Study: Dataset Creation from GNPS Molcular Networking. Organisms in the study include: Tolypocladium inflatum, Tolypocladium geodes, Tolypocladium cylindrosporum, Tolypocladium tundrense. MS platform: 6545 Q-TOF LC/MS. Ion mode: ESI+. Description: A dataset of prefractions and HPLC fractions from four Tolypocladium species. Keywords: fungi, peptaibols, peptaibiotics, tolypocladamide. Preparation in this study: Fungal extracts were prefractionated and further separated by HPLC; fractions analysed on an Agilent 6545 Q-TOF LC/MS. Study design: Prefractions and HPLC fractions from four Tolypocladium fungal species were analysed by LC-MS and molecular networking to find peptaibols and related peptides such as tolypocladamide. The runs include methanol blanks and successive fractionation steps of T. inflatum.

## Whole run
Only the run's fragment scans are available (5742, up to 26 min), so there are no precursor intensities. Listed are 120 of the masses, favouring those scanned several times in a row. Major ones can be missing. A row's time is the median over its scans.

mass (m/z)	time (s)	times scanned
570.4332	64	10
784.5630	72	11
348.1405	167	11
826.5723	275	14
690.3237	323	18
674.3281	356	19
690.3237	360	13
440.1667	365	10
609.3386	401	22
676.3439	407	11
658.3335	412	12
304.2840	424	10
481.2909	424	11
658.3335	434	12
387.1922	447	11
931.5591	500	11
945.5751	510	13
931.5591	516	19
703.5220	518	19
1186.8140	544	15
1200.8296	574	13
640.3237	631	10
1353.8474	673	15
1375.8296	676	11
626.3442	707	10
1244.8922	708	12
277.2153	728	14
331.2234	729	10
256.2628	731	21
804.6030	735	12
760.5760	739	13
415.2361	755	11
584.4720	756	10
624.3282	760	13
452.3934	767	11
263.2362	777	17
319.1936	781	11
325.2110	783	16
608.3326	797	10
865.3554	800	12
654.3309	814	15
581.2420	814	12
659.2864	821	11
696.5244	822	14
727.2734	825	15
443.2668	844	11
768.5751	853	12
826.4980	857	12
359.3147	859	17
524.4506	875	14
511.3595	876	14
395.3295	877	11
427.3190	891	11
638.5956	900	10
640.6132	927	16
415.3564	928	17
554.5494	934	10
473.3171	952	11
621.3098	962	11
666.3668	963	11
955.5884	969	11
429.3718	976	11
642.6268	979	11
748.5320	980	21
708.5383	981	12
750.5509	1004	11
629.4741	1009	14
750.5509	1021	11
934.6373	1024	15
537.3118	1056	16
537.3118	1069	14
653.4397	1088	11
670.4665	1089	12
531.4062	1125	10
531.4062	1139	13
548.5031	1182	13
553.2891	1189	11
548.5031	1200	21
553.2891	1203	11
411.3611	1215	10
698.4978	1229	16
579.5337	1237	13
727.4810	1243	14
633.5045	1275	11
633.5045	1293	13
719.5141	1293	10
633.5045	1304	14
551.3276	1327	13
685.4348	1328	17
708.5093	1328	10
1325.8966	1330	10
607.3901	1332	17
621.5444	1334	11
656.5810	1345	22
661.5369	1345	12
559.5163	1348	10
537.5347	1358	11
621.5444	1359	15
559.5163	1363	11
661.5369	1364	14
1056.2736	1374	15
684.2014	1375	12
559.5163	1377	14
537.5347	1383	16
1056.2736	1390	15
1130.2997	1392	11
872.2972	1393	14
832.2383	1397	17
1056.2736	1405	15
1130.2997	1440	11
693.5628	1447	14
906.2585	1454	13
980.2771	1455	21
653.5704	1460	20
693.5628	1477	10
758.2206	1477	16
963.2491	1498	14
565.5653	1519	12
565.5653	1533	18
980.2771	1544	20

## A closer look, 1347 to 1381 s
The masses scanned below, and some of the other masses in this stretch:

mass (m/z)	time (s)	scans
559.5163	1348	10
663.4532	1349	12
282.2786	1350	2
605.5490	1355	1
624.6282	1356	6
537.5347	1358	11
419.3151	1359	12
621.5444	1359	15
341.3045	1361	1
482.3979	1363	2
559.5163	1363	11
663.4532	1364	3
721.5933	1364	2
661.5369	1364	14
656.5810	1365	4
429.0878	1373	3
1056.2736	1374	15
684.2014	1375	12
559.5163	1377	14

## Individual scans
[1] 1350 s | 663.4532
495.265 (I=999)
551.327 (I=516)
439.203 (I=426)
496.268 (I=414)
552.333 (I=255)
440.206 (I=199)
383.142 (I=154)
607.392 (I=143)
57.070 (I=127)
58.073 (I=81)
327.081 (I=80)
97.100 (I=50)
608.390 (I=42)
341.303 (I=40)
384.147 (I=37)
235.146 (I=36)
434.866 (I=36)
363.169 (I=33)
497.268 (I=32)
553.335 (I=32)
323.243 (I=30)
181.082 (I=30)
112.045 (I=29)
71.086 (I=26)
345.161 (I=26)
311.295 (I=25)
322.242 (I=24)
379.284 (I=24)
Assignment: Tentative: Tris(2,4-di-tert-butylphenyl)phosphate (C42H63O4P, [M+H]+), c1c(C(C)(C)C)ccc(OP(=O)(Oc2ccc(C(C)(C)C)cc2C(C)(C)C)Oc2ccc(C(C)(C)C)cc2C(C)(C)C)c1C(C)(C)C, or a close isomer.
Fragment ions:
m/z 607.392 C38H56O4P+ (loss of C4H8)
m/z 551.327 C34H48O4P+ (loss of C8H16)
m/z 495.265 C30H40O4P+ (loss of C12H24)
m/z 439.203 C26H32O4P+
m/z 383.142 C22H24O4P+

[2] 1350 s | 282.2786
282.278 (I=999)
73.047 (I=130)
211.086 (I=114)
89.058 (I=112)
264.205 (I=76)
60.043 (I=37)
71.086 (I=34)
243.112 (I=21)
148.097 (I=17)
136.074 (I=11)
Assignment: Ion formula probably C18H36NO+. May be an in-source fragment.

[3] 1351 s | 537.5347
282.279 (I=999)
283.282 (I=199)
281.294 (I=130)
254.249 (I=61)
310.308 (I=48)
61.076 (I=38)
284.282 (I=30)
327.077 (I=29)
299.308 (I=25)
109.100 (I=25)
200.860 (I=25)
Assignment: Ion C34H69N2O2+, likely [M+H]+ of C34H68N2O2; structure open. Confidence 0.98.
Fragment ions:
m/z 310.308 C20H40NO+
m/z 282.279 C18H36NO+
m/z 281.294 C18H37N2+
m/z 254.249 C16H32NO+
Possible structures for C34H68N2O2 [M+H]+ (probability):
N-[2-(hexadecanoylamino)ethyl]hexadecanamide, CCCCCCCCCCCCCCCC(=O)NCCNC(=O)CCCCCCCCCCCCCCC, p=0.50
none of these, p=0.50

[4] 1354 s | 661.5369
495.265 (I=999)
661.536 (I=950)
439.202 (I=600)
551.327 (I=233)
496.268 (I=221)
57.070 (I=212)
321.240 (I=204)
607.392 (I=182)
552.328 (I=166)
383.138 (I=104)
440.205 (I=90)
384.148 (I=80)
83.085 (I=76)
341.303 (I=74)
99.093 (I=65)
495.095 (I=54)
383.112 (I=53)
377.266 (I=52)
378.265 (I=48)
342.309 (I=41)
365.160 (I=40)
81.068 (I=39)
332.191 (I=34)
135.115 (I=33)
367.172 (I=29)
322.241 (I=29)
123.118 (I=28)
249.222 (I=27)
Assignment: Ion formula probably C39H74NaO6+. Some main peaks are unassigned, so the spectrum may be mixed.

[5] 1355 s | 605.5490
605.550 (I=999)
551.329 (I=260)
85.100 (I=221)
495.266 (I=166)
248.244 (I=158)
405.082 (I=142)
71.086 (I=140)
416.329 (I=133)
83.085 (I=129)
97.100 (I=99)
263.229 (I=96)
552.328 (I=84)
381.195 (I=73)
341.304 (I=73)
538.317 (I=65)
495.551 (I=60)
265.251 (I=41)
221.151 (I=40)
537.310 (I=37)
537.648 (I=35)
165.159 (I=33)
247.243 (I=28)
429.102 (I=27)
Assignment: By mass alone: 97.100 C7H13+, 85.100 C6H13+, 83.085 C6H11+, 71.086 C5H11+.

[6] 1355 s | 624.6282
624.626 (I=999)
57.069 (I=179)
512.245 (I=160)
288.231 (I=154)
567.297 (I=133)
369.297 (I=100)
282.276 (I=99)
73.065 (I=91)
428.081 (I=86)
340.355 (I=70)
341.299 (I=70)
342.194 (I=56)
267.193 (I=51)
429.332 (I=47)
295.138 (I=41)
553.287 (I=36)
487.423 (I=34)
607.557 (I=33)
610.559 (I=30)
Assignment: Ion formula probably C40H82NO3+.

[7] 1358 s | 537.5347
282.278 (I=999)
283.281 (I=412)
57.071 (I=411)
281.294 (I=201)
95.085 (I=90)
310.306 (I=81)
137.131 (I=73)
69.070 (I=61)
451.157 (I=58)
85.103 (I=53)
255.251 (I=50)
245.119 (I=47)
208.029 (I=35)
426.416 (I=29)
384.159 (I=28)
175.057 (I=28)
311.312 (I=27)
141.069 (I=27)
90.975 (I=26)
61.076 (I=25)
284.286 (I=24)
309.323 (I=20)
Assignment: Ion C34H69N2O2+, likely [M+H]+ of C34H68N2O2; structure open. Confidence 0.95.
Fragment ions:
m/z 282.278 C18H36NO+
m/z 281.294 C18H37N2+
m/z 95.085 C7H11+
m/z 69.070 C5H9+
m/z 57.071 C4H9+
Possible structures for C34H68N2O2 [M+H]+ (probability):
N-[2-(hexadecanoylamino)ethyl]hexadecanamide, CCCCCCCCCCCCCCCC(=O)NCCNC(=O)CCCCCCCCCCCCCCC, p=0.50
none of these, p=0.50

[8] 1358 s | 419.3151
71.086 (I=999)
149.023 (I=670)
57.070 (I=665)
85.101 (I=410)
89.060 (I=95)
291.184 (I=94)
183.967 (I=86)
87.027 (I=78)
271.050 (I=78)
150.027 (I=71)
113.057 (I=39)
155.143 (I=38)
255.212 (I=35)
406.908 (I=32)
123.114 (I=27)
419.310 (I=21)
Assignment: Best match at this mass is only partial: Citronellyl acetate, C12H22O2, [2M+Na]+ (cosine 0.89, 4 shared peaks). Tentative formulas, best first: C26H43O4+, score 0.83. Under C26H43O4+: peaks explained: 149.023 C8H5O3+, 85.101 C6H13+, 71.086 C5H11+, 57.070 C4H9+.

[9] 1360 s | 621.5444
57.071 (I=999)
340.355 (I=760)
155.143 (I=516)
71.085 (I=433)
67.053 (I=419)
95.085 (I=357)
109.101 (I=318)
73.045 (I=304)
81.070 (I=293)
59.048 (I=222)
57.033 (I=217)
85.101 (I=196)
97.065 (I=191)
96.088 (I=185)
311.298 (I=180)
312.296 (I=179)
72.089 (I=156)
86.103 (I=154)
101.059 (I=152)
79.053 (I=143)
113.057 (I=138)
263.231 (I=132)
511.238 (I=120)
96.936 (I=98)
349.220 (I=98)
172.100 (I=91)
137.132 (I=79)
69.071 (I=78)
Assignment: Composition C39H73O5+; not identified further. Confidence 0.99. Likely class: Glycerolipids.
Fragment ions:
m/z 155.143 C10H19O+
m/z 137.132 C10H17+
m/z 109.101 C8H13+
m/z 101.059 C5H9O2+
m/z 97.065 C6H9O+
m/z 95.085 C7H11+
m/z 85.101 C6H13+
m/z 81.070 C6H9+
m/z 71.085 C5H11+
m/z 57.071 C4H9+
m/z 57.033 C3H5O+

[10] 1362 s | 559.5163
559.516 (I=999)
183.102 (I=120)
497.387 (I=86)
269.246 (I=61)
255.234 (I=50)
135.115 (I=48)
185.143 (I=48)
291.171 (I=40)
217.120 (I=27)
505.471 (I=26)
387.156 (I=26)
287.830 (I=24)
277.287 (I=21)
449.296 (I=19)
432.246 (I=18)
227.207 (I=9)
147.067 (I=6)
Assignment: Composition C34H68N2NaO2+; not identified further. Another ion of the same compound would help confirm this.

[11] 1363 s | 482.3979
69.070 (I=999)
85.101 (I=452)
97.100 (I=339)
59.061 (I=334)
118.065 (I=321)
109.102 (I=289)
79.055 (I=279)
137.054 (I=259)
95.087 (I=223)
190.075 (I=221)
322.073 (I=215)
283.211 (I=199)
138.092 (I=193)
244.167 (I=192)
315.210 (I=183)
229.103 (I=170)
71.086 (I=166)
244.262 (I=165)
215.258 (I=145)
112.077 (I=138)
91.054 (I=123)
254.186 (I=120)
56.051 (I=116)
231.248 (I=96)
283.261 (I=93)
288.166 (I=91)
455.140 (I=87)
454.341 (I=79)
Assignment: By mass alone: 138.092 C8H12NO+, 118.065 C8H8N+, 97.100 C7H13+, 91.054 C7H7+, 85.101 C6H13+, 79.055 C6H7+, 71.086 C5H11+, 69.070 C5H9+, 59.061 C2H7N2+.

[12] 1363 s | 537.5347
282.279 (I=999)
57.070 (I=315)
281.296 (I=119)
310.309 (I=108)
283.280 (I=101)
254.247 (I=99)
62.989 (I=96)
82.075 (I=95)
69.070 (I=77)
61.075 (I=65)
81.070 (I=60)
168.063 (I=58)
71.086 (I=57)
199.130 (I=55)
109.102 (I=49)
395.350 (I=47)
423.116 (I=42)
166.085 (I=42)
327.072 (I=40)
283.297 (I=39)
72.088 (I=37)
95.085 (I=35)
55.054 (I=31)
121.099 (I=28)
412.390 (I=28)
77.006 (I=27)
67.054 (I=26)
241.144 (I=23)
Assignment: Ion C34H69N2O2+, likely [M+H]+ of C34H68N2O2; structure open. Confidence 0.90.
Fragment ions:
m/z 310.309 C20H40NO+
m/z 282.279 C18H36NO+
m/z 281.296 C18H37N2+
m/z 254.247 C16H32NO+
m/z 81.070 C6H9+
m/z 71.086 C5H11+
m/z 69.070 C5H9+
m/z 61.075 C2H9N2+
m/z 57.070 C4H9+
Possible structures for C34H68N2O2 [M+H]+ (probability):
N-[2-(hexadecanoylamino)ethyl]hexadecanamide, CCCCCCCCCCCCCCCC(=O)NCCNC(=O)CCCCCCCCCCCCCCC, p=0.50
none of these, p=0.50

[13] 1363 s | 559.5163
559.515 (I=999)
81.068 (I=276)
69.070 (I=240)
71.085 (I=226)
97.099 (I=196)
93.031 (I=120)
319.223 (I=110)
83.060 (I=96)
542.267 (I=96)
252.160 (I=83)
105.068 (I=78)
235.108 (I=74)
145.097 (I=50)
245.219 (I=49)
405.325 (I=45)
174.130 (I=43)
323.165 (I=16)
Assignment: Ion C34H68N2NaO2+, likely [M+Na]+ of C34H68N2O2; structure open. Another ion of the same compound would help confirm this. Confidence 0.93.
Fragment ions:
m/z 559.515 C34H68N2NaO2+ precursor
m/z 145.097 C6H13N2O2+
m/z 93.031 C4H6NaO+
m/z 83.060 C4H7N2+
m/z 71.085 C5H11+
m/z 69.070 C5H9+

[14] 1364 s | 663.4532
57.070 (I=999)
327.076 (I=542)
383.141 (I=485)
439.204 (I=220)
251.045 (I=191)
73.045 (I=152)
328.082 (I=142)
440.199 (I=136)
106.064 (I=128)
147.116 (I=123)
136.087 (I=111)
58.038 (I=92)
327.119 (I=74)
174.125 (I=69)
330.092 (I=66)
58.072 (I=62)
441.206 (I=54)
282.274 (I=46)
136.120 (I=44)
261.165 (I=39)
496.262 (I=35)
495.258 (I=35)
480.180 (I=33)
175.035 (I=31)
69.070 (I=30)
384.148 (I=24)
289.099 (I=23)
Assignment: Ion C42H64O4P+, likely [M+H]+ of C42H63O4P; structure open. Confidence 0.93.
Fragment ions:
m/z 439.204 C26H32O4P+
m/z 383.141 C22H24O4P+
m/z 327.076 C18H16O4P+
m/z 147.116 C11H15+
m/z 136.087 C9H12O+•
m/z 57.070 C4H9+
Possible structures for C42H63O4P [M+H]+ (probability):
Tris(2,4-di-tert-butylphenyl)phosphate, CC(C)(C)c1ccc(OP(=O)(Oc2ccc(C(C)(C)C)cc2C(C)(C)C)Oc2ccc(C(C)(C)C)cc2C(C)(C)C)c(C(C)(C)C)c1, p=0.27
tris[2-(2,4,4-trimethylpentan-2-yl)phenyl] phosphate, CC(C)(C)CC(C)(C)c1ccccc1OP(=O)(Oc1ccccc1C(C)(C)CC(C)(C)C)Oc1ccccc1C(C)(C)CC(C)(C)C, p=0.05
tris[4-(2,4,4-trimethylpentan-2-yl)phenyl] phosphate, CC(C)(C)CC(C)(C)c1ccc(OP(=O)(Oc2ccc(C(C)(C)CC(C)(C)C)cc2)Oc2ccc(C(C)(C)CC(C)(C)C)cc2)cc1, p=0.03
none of these, p=0.65

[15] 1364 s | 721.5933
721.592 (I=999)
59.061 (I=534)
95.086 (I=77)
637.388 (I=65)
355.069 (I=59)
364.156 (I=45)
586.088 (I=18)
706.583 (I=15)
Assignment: Tentative formulas, best first: C39H81N2O9+, score 0.13. By mass alone: 95.086 C7H11+, 59.061 C2H7N2+.

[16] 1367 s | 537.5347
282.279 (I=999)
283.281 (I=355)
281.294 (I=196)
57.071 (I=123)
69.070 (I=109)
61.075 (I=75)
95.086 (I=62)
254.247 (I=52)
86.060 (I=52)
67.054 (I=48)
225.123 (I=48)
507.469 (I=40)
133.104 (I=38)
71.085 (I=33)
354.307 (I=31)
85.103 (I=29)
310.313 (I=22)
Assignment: Ion C34H69N2O2+, likely [M+H]+ of C34H68N2O2; structure open. Confidence 0.96.
Fragment ions:
m/z 282.279 C18H36NO+
m/z 281.294 C18H37N2+
m/z 254.247 C16H32NO+
m/z 95.086 C7H11+
m/z 86.060 C4H8NO+
m/z 69.070 C5H9+
m/z 67.054 C5H7+
m/z 61.075 C2H9N2+
m/z 57.071 C4H9+
Possible structures for C34H68N2O2 [M+H]+ (probability):
N-[2-(hexadecanoylamino)ethyl]hexadecanamide, CCCCCCCCCCCCCCCC(=O)NCCNC(=O)CCCCCCCCCCCCCCC, p=0.50
none of these, p=0.50

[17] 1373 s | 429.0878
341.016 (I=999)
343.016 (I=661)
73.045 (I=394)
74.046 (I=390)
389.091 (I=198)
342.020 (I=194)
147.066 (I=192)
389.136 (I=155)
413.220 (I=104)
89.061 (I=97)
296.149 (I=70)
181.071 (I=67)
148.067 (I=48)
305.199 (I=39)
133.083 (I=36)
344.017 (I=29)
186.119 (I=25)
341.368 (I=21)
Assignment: Reads as siloxane background ion. Confidence 0.95.

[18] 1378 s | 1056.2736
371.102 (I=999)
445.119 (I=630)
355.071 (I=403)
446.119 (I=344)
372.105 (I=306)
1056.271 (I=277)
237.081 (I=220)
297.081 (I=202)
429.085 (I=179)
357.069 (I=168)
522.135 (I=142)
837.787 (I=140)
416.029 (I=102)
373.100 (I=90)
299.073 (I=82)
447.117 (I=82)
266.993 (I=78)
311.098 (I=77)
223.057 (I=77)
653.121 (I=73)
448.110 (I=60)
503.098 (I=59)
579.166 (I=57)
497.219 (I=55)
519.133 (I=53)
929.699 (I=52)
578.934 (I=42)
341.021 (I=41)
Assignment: Reads as siloxane background ion. A better scan would help confirm this. Confidence 0.93.

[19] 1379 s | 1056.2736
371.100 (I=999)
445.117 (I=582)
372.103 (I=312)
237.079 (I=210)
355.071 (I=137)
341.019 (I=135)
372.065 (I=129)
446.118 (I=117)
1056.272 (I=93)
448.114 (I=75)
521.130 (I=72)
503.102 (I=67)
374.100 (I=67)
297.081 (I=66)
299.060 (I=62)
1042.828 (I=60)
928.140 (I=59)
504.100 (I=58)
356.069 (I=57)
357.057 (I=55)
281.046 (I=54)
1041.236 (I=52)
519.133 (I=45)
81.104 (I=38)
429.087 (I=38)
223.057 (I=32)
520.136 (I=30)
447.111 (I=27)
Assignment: Reads as siloxane background ion. A better scan would help confirm this. Confidence 0.93.

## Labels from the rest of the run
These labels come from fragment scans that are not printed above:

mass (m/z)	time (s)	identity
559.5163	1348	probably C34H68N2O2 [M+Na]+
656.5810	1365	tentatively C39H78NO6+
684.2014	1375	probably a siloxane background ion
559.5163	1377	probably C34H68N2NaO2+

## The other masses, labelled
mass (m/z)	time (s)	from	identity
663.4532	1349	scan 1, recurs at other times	tentatively Tris(2,4-di-tert-butylphenyl)phosphate or an isomer, C42H63O4P [M+H]+, usually a lab contaminant (perhaps background, or a peak's tail)
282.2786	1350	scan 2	tentatively C18H36NO+
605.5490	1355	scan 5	unassigned
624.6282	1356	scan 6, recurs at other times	tentatively C40H82NO3+ (perhaps background, or a peak's tail)
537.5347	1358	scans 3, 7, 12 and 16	probably C34H68N2O2 [M+H]+
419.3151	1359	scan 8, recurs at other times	unassigned (perhaps background, or a peak's tail)
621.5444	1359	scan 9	C39H73O5+
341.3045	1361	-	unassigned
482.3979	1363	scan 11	unassigned
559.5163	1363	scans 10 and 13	probably C34H68N2O2 [M+Na]+
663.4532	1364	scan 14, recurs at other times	probably C42H63O4P [M+H]+ (perhaps background, or a peak's tail)
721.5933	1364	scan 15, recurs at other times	unassigned (perhaps background, or a peak's tail)
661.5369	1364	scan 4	tentatively C39H74NaO6+ (the spectrum may be mixed)
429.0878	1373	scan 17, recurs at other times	probably a siloxane background ion (perhaps background, or a peak's tail)
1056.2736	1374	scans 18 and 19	probably a siloxane background ion